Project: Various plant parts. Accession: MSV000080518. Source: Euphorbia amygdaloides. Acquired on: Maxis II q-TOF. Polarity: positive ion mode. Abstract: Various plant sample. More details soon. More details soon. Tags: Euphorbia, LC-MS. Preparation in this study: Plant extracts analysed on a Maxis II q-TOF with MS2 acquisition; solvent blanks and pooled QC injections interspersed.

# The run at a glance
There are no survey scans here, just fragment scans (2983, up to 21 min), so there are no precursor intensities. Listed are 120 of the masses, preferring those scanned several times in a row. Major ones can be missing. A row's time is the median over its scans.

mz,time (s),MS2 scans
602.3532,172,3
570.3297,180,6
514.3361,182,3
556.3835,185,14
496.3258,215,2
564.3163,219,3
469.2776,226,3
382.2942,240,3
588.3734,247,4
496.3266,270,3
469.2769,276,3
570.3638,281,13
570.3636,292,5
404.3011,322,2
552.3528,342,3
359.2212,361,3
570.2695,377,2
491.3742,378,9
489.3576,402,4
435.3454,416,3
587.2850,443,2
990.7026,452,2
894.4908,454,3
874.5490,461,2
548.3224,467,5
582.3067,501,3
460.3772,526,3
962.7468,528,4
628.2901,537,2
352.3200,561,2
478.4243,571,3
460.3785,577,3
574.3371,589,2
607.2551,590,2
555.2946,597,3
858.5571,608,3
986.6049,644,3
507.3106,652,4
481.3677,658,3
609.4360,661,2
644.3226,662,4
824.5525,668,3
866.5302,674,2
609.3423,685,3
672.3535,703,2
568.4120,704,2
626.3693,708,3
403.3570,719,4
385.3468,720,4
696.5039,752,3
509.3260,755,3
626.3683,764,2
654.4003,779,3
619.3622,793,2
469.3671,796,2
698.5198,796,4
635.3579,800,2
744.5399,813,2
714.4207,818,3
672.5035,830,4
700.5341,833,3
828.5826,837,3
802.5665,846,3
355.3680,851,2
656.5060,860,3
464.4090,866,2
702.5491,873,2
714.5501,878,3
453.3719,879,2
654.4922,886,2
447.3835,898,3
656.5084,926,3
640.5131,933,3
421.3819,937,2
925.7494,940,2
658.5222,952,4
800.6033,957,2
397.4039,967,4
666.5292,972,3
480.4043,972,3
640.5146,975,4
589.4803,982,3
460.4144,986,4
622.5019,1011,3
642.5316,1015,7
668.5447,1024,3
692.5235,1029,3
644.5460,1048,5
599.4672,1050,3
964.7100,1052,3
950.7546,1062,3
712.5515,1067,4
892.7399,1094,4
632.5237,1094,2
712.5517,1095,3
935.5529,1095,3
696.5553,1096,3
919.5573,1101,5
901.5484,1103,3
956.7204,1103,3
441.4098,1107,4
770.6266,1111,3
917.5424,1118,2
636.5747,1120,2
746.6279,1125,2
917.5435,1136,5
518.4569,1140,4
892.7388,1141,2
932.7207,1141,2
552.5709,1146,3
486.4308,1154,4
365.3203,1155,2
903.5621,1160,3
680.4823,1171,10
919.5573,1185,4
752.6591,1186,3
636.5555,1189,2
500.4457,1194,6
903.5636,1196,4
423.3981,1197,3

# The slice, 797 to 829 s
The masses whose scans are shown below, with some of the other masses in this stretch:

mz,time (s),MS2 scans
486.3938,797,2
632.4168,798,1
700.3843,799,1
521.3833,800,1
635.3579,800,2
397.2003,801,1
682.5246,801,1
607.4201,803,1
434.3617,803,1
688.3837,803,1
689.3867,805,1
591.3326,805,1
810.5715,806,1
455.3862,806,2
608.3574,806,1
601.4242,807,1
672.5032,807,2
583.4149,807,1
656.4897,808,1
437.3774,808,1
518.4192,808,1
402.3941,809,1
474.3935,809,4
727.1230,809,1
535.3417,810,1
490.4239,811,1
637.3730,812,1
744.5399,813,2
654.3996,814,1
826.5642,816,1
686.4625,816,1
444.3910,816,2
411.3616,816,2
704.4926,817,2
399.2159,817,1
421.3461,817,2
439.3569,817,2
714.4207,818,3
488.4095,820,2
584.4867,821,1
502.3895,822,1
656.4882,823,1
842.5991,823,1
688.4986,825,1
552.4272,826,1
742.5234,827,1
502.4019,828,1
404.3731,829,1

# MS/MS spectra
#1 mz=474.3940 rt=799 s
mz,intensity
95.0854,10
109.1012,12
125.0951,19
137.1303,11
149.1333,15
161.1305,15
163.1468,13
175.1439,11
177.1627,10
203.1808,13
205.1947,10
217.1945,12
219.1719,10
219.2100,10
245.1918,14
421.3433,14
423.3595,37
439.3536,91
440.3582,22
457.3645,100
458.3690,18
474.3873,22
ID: The ion is C30H52NO3+.
Annotated peaks:
474.3873 C30H52NO3+ (precursor)
457.3645 C30H49O3+ loss of NH3
439.3536 C30H47O2+ loss of H2O + NH3
421.3433 C30H45O+ loss of 2 H2O + NH3
219.2100 C16H27+
217.1945 C16H25+
205.1947 C15H25+
177.1627 C13H21+
163.1468 C12H19+
125.0951 C8H13O+
109.1012 C8H13+
95.0854 C7H11+

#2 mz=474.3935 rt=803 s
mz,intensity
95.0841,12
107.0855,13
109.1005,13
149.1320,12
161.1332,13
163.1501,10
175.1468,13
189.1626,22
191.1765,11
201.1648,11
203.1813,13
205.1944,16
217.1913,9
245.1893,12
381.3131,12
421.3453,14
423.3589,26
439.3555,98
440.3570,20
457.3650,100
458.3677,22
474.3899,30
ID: Likely formula C30H48O3 ([M+NH4]+, ion C30H52NO3+).
Annotated peaks:
474.3899 C30H52NO3+ (precursor)
457.3650 C30H49O3+ loss of NH3
439.3555 C30H47O2+ loss of H2O + NH3
421.3453 C30H45O+ loss of 2 H2O + NH3
381.3131 C27H41O+
245.1893 C17H25O+
205.1944 C15H25+
189.1626 C14H21+
175.1468 C13H19+
149.1320 C11H17+
109.1005 C8H13+
107.0855 C8H11+
95.0841 C7H11+

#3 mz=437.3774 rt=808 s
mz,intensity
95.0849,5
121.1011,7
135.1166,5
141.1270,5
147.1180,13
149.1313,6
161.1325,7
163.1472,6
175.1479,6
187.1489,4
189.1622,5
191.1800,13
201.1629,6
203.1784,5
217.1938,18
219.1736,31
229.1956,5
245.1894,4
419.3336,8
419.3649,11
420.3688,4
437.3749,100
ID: The ion is C31H49O+. Likely class: Prenol lipids.
Annotated peaks:
437.3749 C31H49O+ (precursor)
419.3649 C31H47+ loss of H2O
245.1894 C17H25O+
219.1736 C15H23O+
217.1938 C16H25+
203.1784 C15H23+
201.1629 C15H21+
189.1622 C14H21+
175.1479 C13H19+
163.1472 C12H19+
149.1313 C11H17+
141.1270 C9H17O+
135.1166 C10H15+
95.0849 C7H11+

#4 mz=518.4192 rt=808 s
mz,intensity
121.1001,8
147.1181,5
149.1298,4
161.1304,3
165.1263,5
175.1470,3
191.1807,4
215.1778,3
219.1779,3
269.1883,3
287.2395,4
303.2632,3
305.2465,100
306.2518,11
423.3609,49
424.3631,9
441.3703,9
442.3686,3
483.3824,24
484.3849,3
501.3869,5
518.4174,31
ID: Likely formula C32H52O4 ([M+NH4]+, ion C32H56NO4+).
Annotated peaks:
518.4174 C32H56NO4+ (precursor)
483.3824 C32H51O3+ loss of H2O + NH3
441.3703 C30H49O2+ loss of C2H7NO2
423.3609 C30H47O+
305.2465 C20H33O2+
165.1263 C11H17O+

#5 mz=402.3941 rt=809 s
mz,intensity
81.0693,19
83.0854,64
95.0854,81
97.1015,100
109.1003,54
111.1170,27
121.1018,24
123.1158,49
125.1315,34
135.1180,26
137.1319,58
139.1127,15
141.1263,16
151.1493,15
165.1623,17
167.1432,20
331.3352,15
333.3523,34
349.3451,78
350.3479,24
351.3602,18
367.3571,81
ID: Likely formula C24H48O3 ([M+NH4]+, ion C24H52NO3+). Likely class: Fatty Acyls.
Annotated peaks:
349.3451 C24H45O+ loss of 2 H2O + NH3
331.3352 C24H43+
165.1623 C12H21+
141.1263 C9H17O+
137.1319 C10H17+
125.1315 C9H17+
123.1158 C9H15+
111.1170 C8H15+
109.1003 C8H13+
97.1015 C7H13+
95.0854 C7H11+
83.0854 C6H11+
81.0693 C6H9+

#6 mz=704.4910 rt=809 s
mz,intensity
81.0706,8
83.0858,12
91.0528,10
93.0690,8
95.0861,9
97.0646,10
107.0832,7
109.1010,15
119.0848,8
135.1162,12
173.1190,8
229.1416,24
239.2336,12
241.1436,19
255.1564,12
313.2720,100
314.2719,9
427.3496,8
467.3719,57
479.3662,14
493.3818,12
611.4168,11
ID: Tentative composition C37H70NO11+.
Annotated peaks:
467.3719 C28H51O5+
313.2720 C19H37O3+
255.1564 C14H23O4+
229.1416 C12H21O4+
135.1162 C10H15+
119.0848 C9H11+
109.1010 C8H13+
97.0646 C6H9O+
93.0690 C7H9+
91.0528 C7H7+
83.0858 C6H11+

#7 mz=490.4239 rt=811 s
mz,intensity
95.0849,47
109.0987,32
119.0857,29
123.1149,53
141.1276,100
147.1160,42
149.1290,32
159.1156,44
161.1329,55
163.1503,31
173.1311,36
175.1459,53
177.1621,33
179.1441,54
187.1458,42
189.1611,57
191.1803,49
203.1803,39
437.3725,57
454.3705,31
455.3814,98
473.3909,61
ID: Tentative composition C31H56NO3+.

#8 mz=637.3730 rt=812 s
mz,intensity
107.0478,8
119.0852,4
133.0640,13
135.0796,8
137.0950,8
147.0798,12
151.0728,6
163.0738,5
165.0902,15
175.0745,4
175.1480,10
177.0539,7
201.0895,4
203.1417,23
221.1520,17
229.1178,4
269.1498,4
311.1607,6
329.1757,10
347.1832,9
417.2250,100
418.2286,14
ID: Tentative composition C38H53O8+.
Annotated peaks:
417.2250 C24H33O6+
347.1832 C20H27O5+
221.1520 C14H21O2+
203.1417 C14H19O+
201.0895 C13H13O2+
177.0539 C10H9O3+
175.1480 C13H19+
175.0745 C11H11O2+
165.0902 C10H13O2+
163.0738 C10H11O2+
147.0798 C10H11O+
137.0950 C9H13O+
135.0796 C9H11O+
133.0640 C9H9O+
119.0852 C9H11+
107.0478 C7H7O+

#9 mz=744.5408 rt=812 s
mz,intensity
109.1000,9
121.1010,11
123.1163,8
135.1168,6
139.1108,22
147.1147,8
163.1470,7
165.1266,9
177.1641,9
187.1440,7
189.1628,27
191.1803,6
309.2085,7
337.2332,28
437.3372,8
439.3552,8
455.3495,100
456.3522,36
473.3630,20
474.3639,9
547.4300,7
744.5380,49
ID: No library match. No confident formula. Small ions: 165.1266 C11H17O+, 163.1470 C12H19+, 139.1108 C9H15O+, 135.1168 C10H15+, 123.1163 C9H15+, 109.1000 C8H13+.

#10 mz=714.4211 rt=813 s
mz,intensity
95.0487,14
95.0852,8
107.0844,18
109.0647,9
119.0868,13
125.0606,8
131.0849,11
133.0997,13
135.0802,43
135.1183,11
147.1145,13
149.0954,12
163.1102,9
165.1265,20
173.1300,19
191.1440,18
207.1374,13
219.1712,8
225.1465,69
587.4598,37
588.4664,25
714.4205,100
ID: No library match. No confident formula. Small ions: 165.1265 C11H17O+, 149.0954 C10H13O+, 135.0802 C9H11O+, 131.0849 C10H11+, 109.0647 C7H9O+, 107.0844 C8H11+, 95.0852 C7H11+, 95.0487 C6H7O+.

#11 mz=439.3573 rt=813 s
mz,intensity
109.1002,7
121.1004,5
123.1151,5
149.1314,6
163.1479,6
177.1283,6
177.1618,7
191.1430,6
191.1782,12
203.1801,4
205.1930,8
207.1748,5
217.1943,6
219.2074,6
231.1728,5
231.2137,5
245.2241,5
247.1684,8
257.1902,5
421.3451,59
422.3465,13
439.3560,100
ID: The ion is C30H47O2+. Likely class: Prenol lipids.
Annotated peaks:
439.3560 C30H47O2+ (precursor)
421.3451 C30H45O+ loss of H2O
247.1684 C16H23O2+
245.2241 C18H29+
231.1728 C16H23O+
217.1943 C16H25+
205.1930 C15H25+
191.1782 C14H23+
191.1430 C13H19O+
177.1618 C13H21+
163.1479 C12H19+
149.1314 C11H17+
109.1002 C8H13+

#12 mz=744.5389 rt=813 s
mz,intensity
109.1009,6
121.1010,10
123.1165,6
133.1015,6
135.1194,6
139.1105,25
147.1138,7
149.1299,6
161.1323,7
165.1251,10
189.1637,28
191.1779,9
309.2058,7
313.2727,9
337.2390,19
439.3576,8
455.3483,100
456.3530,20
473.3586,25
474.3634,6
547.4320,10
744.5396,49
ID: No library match. No confident formula. Small ions: 123.1165 C9H15+, 109.1009 C8H13+.

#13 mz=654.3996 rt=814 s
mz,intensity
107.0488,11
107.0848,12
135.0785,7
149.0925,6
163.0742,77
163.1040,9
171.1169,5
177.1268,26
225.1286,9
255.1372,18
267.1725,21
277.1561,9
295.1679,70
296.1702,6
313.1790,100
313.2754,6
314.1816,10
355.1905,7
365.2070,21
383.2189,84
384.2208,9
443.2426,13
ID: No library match. No confident formula. Small ions: 107.0848 C8H11+, 107.0488 C7H7O+.

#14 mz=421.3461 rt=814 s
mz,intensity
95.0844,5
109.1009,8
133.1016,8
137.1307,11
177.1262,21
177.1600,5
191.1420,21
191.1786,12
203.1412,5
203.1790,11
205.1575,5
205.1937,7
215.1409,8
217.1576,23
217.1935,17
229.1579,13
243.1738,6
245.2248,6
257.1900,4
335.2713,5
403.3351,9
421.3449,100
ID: The ion is C30H45O+.
Annotated peaks:
421.3449 C30H45O+ (precursor)
403.3351 C30H43+ loss of H2O
335.2713 C25H35+ loss of C5H10O
245.2248 C18H29+
243.1738 C17H23O+
229.1579 C16H21O+
217.1935 C16H25+
217.1576 C15H21O+
215.1409 C15H19O+
205.1937 C15H25+
205.1575 C14H21O+
203.1790 C15H23+
203.1412 C14H19O+
191.1786 C14H23+
191.1420 C13H19O+
177.1262 C12H17O+
137.1307 C10H17+
109.1009 C8H13+
95.0844 C7H11+

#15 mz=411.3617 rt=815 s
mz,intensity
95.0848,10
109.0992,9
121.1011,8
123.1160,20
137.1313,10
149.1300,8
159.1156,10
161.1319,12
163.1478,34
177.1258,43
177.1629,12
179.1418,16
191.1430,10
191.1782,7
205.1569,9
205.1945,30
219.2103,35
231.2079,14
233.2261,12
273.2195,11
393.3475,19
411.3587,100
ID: The ion is C29H47O+.
Annotated peaks:
411.3587 C29H47O+ (precursor)
393.3475 C29H45+ loss of H2O
273.2195 C19H29O+
233.2261 C17H29+
219.2103 C16H27+
205.1945 C15H25+
205.1569 C14H21O+
191.1782 C14H23+
179.1418 C12H19O+
177.1629 C13H21+
177.1258 C12H17O+
163.1478 C12H19+
159.1156 C12H15+
137.1313 C10H17+
123.1160 C9H15+
95.0848 C7H11+

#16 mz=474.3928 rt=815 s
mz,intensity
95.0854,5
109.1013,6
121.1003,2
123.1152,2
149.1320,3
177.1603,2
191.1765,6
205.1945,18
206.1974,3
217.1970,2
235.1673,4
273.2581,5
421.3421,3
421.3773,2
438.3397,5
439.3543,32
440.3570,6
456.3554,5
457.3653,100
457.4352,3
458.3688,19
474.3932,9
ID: The ion is C30H52NO3+.
Annotated peaks:
474.3932 C30H52NO3+ (precursor)
457.3653 C30H49O3+ loss of NH3
439.3543 C30H47O2+ loss of H2O + NH3
205.1945 C15H25+
109.1013 C8H13+
95.0854 C7H11+

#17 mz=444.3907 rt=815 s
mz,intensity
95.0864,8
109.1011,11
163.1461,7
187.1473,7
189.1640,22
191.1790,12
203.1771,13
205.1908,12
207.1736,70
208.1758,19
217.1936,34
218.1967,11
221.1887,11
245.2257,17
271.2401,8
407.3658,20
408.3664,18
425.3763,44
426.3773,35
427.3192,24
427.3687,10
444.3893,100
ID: Likely formula C30H50O2 ([M+H]+, ion C30H51O2+). The selected precursor is its M+1 isotope peak.

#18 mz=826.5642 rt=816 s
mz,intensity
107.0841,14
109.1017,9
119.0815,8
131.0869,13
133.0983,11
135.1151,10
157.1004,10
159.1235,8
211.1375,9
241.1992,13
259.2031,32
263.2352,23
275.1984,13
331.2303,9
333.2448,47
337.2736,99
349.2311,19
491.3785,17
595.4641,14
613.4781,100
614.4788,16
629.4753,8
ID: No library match. No confident formula. Small ions: 157.1004 C12H13+.

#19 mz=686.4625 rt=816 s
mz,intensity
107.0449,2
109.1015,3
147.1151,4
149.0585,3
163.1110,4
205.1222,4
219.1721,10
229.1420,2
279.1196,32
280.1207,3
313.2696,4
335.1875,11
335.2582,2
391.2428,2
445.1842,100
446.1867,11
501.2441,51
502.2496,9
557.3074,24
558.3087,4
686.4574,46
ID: Likely formula C40H60O8 ([M+NH4]+, ion C40H64NO8+).
Annotated peaks:
686.4574 C40H64NO8+ (precursor)
557.3074 C32H45O8+
501.2441 C28H37O8+
445.1842 C24H29O8+
335.1875 C22H25NO2+•
219.1721 C15H23O+
Ranked candidates for C40H60O8 [M+NH4]+:
CC(C)(C)c1cc(CCC(=O)OCC2(COC(=O)CCc3cc(C(C)(C)C)c(O)c(C(C)(C)C)c3)COCOC2)cc(C(C)(C)C)c1O (in silico) 0.17
not listed 0.83

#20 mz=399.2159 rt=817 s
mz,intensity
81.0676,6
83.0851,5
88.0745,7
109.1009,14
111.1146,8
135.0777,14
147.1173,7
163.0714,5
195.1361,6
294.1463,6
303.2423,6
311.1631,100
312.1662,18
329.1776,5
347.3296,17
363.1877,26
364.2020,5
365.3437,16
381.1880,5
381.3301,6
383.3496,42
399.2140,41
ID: Tentative composition C24H31O5+.

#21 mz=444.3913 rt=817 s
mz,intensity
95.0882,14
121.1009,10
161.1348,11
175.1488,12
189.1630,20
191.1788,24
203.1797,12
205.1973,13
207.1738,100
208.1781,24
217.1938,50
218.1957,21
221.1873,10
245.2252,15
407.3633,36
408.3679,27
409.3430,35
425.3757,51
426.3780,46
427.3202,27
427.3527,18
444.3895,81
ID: Likely formula C30H50O2 ([M+H]+, ion C30H51O2+). The selected precursor is its M+1 isotope peak.

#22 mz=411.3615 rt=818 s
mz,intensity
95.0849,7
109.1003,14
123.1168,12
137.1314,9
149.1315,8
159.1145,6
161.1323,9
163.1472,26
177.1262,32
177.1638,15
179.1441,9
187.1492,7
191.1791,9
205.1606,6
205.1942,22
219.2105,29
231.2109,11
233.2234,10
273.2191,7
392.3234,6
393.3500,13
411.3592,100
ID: The ion is C29H47O+.
Annotated peaks:
411.3592 C29H47O+ (precursor)
393.3500 C29H45+ loss of H2O
273.2191 C19H29O+
219.2105 C16H27+
205.1942 C15H25+
191.1791 C14H23+
177.1262 C12H17O+
163.1472 C12H19+
149.1315 C11H17+
137.1314 C10H17+
123.1168 C9H15+
109.1003 C8H13+
95.0849 C7H11+

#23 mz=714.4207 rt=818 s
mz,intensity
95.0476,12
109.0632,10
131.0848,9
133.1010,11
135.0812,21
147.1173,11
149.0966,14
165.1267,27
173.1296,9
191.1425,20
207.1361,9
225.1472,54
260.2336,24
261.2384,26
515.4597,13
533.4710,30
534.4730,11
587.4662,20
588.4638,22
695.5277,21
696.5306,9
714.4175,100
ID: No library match. No confident formula. Small ions: 165.1267 C11H17O+, 131.0848 C10H11+.

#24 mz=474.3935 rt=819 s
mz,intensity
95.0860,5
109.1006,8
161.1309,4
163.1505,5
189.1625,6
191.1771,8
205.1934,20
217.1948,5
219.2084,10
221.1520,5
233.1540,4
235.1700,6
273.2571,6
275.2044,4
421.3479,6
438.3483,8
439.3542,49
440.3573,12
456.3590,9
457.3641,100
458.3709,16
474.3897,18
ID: The ion is C30H52NO3+.
Annotated peaks:
474.3897 C30H52NO3+ (precursor)
458.3709 C30H50O3+•
457.3641 C30H49O3+ loss of NH3
439.3542 C30H47O2+ loss of H2O + NH3
273.2571 C20H33+
221.1520 C14H21O2+
217.1948 C16H25+
205.1934 C15H25+
189.1625 C14H21+
109.1006 C8H13+
95.0860 C7H11+

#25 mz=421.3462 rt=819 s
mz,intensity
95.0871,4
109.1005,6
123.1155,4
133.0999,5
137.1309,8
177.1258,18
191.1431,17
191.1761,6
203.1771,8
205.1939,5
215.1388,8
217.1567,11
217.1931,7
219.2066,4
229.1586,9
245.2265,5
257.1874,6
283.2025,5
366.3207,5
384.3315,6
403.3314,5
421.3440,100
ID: Tentative composition C30H45O+. Possibly formed in the source.

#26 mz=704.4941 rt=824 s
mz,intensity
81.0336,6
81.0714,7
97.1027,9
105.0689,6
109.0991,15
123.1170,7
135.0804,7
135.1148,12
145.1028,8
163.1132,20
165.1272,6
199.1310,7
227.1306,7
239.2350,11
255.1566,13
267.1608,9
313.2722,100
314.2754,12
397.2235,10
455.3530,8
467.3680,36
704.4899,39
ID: Tentative composition C37H70NO11+. A better scan would help confirm this.
Annotated peaks:
704.4899 C37H70NO11+ (precursor)
313.2722 C19H37O3+
255.1566 C14H23O4+
239.2350 C16H31O+
199.1310 C11H19O3+
165.1272 C11H17O+
135.0804 C9H11O+
123.1170 C9H15+
105.0689 C8H9+
81.0336 C5H5O+

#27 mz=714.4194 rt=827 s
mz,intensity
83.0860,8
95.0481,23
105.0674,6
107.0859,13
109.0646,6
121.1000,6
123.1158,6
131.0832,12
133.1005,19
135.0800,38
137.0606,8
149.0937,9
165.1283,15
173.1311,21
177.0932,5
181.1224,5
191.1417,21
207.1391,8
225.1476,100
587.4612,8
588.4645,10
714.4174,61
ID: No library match. No confident formula. Small ions: 173.1311 C13H17+, 135.0800 C9H11O+, 123.1158 C9H15+, 109.0646 C7H9O+.

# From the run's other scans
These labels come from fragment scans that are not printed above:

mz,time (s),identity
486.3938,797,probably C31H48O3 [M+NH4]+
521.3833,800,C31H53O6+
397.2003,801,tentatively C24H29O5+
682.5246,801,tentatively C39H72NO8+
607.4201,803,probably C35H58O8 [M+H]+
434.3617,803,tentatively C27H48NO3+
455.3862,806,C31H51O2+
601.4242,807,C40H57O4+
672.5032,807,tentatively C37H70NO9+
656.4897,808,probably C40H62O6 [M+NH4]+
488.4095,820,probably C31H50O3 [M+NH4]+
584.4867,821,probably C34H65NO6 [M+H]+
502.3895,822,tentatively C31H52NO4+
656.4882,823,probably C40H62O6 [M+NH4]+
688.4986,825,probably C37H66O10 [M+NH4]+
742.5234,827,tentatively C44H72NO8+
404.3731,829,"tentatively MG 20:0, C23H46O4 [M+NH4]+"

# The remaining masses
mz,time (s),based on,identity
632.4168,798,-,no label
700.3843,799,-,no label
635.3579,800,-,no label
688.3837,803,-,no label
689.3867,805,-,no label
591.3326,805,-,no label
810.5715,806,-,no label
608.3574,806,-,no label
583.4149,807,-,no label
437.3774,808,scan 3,C31H49O+
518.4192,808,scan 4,probably C32H52O4 [M+NH4]+
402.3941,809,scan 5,probably C24H48O3 [M+NH4]+
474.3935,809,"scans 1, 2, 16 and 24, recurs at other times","probably C30H48O3 [M+NH4]+ (perhaps background, or a peak's tail)"
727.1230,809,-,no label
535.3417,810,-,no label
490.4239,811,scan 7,tentatively C31H56NO3+
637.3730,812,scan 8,tentatively C38H53O8+
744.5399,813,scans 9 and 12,no label
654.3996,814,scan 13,no label
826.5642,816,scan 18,no label
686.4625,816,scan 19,probably C40H60O8 [M+NH4]+
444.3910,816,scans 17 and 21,perhaps an isotope peak of C30H51O2+
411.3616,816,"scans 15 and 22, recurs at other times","C29H47O+ (perhaps background, or a peak's tail)"
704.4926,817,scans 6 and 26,tentatively C37H70NO11+
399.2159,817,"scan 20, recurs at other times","tentatively C24H31O5+ (perhaps background, or a peak's tail)"
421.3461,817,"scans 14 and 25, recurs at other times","C30H45O+ (perhaps background, or a peak's tail)"
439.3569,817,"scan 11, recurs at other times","C30H47O2+ (perhaps background, or a peak's tail)"
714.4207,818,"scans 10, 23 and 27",no label
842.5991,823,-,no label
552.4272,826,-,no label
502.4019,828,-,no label